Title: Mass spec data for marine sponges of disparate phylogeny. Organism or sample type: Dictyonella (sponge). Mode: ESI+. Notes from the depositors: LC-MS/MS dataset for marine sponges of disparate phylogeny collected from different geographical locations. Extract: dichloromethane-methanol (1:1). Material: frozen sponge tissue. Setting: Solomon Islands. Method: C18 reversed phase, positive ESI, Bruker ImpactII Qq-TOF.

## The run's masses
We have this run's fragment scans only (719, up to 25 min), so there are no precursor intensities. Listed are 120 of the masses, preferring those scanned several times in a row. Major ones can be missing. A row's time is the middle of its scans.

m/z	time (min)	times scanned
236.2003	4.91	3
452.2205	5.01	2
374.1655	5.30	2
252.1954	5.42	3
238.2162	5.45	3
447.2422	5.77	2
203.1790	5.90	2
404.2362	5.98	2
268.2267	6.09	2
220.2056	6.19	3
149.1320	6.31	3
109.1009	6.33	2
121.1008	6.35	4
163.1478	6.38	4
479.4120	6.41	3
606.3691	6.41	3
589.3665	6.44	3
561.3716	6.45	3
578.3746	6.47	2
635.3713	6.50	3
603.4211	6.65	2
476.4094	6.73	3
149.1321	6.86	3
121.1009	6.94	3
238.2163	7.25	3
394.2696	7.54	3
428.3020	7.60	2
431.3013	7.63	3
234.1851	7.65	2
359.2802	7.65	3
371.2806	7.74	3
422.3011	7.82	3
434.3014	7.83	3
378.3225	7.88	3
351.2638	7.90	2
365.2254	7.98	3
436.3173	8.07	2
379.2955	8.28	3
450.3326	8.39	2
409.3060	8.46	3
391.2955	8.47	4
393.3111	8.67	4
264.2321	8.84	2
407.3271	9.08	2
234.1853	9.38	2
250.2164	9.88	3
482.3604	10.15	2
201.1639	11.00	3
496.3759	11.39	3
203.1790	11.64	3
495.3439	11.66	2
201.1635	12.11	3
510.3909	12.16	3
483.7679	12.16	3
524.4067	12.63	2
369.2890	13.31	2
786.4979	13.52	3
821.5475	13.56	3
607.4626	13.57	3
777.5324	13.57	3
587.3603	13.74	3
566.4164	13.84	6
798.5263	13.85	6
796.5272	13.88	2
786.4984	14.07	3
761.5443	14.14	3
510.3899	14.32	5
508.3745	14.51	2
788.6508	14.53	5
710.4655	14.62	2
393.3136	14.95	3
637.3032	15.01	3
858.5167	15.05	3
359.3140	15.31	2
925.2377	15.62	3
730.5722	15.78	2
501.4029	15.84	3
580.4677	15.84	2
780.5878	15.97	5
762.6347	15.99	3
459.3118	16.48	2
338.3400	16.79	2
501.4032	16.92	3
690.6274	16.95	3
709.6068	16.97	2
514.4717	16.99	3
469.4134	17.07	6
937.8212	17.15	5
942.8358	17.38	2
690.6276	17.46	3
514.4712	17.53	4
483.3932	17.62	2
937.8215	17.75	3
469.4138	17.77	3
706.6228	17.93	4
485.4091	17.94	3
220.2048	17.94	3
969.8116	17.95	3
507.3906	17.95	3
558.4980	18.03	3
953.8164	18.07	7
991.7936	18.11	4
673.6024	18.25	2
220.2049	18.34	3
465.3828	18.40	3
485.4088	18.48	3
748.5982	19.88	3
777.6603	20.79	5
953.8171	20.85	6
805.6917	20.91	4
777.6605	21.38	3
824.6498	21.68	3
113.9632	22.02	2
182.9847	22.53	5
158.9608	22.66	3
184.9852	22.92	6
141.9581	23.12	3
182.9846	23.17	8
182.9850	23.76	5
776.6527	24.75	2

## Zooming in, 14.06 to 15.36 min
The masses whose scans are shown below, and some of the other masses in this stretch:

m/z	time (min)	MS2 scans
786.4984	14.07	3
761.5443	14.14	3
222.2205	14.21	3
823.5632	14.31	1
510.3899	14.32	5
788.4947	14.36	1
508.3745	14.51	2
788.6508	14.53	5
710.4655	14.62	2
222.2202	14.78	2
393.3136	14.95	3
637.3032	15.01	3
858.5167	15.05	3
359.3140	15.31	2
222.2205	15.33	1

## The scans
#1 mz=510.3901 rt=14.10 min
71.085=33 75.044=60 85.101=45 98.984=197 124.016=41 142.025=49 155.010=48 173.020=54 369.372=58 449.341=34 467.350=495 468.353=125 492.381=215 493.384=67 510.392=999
Neutral losses: H2O to 492.381, C2H8NO4P to 369.372. Fragment formulas: 492.381 C26H55NO5P+, 467.350 C24H52O6P+. A weak lead: LPE O-21:0, C26H56NO6P, [M+H]+.

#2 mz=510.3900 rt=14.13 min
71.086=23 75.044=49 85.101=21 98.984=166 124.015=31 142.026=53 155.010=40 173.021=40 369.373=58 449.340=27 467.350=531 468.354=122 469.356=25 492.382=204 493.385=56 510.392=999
Neutral losses: H2O to 492.382, C2H8NO4P to 369.373. Assigned product ions: 492.382 C26H55NO5P+, 467.350 C24H52O6P+, 369.373 C24H49O2+, 142.026 C2H9NO4P+, 98.984 H4O4P+, 75.044 C3H7O2+. A weak lead: LPE O-21:0, C26H56NO6P, [M+H]+.

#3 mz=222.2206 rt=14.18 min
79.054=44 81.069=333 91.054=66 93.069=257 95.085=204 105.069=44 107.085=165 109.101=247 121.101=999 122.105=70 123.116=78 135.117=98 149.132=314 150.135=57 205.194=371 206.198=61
Assigned product ions: 205.194 C15H25+, 81.069 C6H9+. The ion is C15H28N+.

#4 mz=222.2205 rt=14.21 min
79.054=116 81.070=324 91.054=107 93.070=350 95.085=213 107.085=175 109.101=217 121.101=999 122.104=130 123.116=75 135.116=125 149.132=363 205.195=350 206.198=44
Assigned product ions: 205.195 C15H25+, 93.070 C7H9+. The ion is C15H28N+.

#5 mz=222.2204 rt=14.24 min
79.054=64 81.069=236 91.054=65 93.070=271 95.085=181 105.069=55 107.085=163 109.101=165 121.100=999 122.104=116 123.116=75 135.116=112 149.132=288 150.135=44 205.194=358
Fragment formulas: 205.194 C15H25+, 93.070 C7H9+. The ion is C15H28N+.

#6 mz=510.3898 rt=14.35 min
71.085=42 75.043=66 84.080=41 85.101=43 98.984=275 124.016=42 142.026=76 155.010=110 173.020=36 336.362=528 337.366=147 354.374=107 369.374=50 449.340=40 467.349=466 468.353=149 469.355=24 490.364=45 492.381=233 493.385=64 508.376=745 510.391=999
Neutral losses: H2O to 492.381. Assigned ions: 492.381 C26H55NO5P+, 467.349 C24H52O6P+, 354.374 C23H48NO+, 336.362 C23H46N+, 155.010 C3H8O5P+, 98.984 H4O4P+. The ion is C26H57NO6P+. Class: Glycerophospholipids.

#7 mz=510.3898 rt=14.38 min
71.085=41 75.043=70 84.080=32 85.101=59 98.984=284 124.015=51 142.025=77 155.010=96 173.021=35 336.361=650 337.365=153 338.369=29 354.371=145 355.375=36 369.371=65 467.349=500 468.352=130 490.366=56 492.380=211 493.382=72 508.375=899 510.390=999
Neutral losses: H2O to 492.380. Fragments: 467.349 C24H52O6P+, 336.361 C23H46N+. The ion is C26H57NO6P+. Class: Glycerophospholipids.

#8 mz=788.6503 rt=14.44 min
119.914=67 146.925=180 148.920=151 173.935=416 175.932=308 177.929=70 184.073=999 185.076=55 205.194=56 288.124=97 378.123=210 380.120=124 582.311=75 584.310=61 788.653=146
Assigned ions: 205.194 C15H25+, 184.073 C5H15NO4P+. [M+H]+ of PC O-37:1, C45H90NO7P (rule-based lipid annotation).

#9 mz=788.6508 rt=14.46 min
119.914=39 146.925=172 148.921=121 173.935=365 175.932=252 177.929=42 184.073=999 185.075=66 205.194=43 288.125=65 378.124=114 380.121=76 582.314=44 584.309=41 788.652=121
Level 3: PC O-37:1 | C45H90NO7P | [M+H]+.

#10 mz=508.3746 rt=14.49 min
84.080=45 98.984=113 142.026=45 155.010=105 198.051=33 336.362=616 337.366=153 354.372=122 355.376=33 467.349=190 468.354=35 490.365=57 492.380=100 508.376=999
Peaks explained: 467.349 C24H52O6P+, 354.372 C23H48NO+, 336.362 C23H46N+, 98.984 H4O4P+. The ion is C26H55NO6P+.

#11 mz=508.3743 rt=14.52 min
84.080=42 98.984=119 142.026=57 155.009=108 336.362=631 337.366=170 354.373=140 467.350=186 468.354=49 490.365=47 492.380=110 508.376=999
Peaks explained: 467.350 C24H52O6P+, 354.373 C23H48NO+, 336.362 C23H46N+, 155.009 C3H8O5P+, 142.026 C2H9NO4P+, 98.984 H4O4P+. A weak lead: LPE O-21:1, C26H54NO6P, [M+H]+.

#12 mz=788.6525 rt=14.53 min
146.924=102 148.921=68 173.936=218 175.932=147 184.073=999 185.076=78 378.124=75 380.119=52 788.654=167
Lipid: PC O-37:1 (C45H90NO7P, [M+H]+).

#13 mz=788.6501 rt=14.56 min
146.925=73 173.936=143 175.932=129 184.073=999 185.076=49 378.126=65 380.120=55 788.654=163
[M+H]+ of PC O-37:1, C45H90NO7P (rule-based lipid annotation).

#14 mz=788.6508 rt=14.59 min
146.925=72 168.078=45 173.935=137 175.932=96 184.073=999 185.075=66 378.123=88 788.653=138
Fragments: 184.073 C5H15NO4P+, 168.078 C5H15NO3P+. Level 3: PC O-37:1 | C45H90NO7P | [M+H]+.

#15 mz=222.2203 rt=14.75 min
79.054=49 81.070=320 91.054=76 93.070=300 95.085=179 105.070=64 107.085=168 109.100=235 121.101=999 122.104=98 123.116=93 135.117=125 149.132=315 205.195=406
Fragments: 205.195 C15H25+, 109.100 C8H13+, 107.085 C8H11+, 95.085 C7H11+, 93.070 C7H9+, 81.070 C6H9+. The ion is C15H28N+.

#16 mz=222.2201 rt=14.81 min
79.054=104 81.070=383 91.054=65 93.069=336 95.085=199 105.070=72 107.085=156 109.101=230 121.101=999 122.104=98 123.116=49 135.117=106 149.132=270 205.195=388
Assigned product ions: 205.195 C15H25+, 93.069 C7H9+, 81.070 C6H9+. The ion is C15H28N+.

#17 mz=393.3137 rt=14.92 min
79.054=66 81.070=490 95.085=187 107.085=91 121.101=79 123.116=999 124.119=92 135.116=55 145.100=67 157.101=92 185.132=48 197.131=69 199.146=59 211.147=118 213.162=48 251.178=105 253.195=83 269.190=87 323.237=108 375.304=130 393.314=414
Peaks explained: 123.116 C9H15+, 81.070 C6H9+. The ion is C28H41O+. Class: Steroids and steroid derivatives.

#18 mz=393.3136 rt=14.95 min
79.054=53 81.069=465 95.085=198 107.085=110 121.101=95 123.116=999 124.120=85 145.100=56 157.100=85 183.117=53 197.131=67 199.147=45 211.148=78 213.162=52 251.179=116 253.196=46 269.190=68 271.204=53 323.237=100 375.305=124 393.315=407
Fragments: 375.305 C28H39+, 251.179 C19H23+, 123.116 C9H15+, 107.085 C8H11+, 95.085 C7H11+, 81.069 C6H9+. The ion is C28H41O+. Class: Steroids and steroid derivatives.

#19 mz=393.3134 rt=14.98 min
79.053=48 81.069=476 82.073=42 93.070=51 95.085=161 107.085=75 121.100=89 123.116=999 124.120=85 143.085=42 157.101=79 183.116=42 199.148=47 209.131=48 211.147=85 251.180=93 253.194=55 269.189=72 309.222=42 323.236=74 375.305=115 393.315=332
The ion is C28H41O+. Class: Steroids and steroid derivatives.
Chance of each structure for C28H44O3 [M+H-2H2O]+:
  18% 1alpha,25-dihydroxyvitamin D2, C=C1C(=CC=C2CCCC3(C)C2CCC3C(C)C=CC(C)C(C)(C)O)CC(O)CC1O
  9% 1alpha,24S-Dihydroxyvitamin D2, C=C1C(=CC=C2CCCC3(C)C2CCC3C(C)C=CC(C)(O)C(C)C)CC(O)CC1O
  4% 1,25-Dihydroxylumisterol(3), CC(C=CC(C)C(C)(C)O)C1CCC2C3=CC=C4CC(O)CC(O)C4(C)C3CCC21C
  69% other

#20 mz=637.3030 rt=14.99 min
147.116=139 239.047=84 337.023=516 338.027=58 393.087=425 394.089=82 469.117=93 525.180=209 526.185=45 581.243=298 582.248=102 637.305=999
Neutral losses: C4H8 to 581.243. Peaks explained: 581.243 C29H43O8P2+, 525.180 C25H35O8P2+, 393.087 C15H23O8P2+, 147.116 C11H15+. Ion formula probably C33H51O8P2+.
Chance of each structure for C33H50O8P2 [M+H]+:
  47% CC(C)(C)c1ccc(OP2(=O)OCC3(CO2)COP(=O)(Oc2ccc(C(C)(C)C)cc2C(C)(C)C)OC3)c(C(C)(C)C)c1
  53% other

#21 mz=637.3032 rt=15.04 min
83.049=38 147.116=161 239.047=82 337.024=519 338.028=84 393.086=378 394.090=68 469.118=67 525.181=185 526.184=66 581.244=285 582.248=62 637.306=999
Neutral losses: C4H8 to 581.244. Ion formula probably C33H51O8P2+.
Chance of each structure for C33H50O8P2 [M+H]+:
  47% CC(C)(C)c1ccc(OP2(=O)OCC3(CO2)COP(=O)(Oc2ccc(C(C)(C)C)cc2C(C)(C)C)OC3)c(C(C)(C)C)c1
  53% other

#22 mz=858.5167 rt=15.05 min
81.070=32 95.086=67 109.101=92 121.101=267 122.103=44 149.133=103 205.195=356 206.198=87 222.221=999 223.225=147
Small ions: 95.086 C7H11+. Formula: undetermined. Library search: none.

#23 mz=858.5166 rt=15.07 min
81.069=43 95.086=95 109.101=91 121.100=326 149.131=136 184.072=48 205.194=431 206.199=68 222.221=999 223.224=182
Small ions: 109.101 C8H13+, 95.086 C7H11+. Formula: undetermined. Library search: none.

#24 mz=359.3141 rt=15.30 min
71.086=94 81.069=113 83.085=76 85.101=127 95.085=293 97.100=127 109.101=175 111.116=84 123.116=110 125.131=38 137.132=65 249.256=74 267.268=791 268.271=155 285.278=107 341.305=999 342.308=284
Losses: H2O (water) to 341.305. Tentative: MG 18:0 (C21H42O4, [M+H]+). Branching and the place of the chain on the backbone are not determined. Compound class: monoacylglycerol.

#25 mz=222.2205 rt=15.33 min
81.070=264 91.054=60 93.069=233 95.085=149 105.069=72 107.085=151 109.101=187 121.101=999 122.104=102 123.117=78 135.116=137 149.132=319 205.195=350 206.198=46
Peaks explained: 205.195 C15H25+, 81.070 C6H9+. The ion is C15H28N+.

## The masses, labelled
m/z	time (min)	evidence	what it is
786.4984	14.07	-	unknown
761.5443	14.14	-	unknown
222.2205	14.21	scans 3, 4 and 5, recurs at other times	C15H28N+ (perhaps background, or a peak's tail)
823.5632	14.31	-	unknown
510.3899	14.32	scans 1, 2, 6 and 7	tentatively LPE O-21:0, C26H56NO6P [M+H]+
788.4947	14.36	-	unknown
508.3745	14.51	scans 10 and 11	tentatively LPE O-21:1, C26H54NO6P [M+H]+
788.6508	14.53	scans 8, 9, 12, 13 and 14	PC O-37:1, C45H90NO7P [M+H]+
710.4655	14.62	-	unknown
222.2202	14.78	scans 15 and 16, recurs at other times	C15H28N+ (perhaps background, or a peak's tail)
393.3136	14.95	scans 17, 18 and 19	C28H41O+
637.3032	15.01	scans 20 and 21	tentatively C33H51O8P2+
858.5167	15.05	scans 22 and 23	unknown
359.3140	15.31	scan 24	tentatively MG 18:0 or an isomer, C21H42O4 [M+H]+
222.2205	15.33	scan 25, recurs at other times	C15H28N+ (perhaps background, or a peak's tail)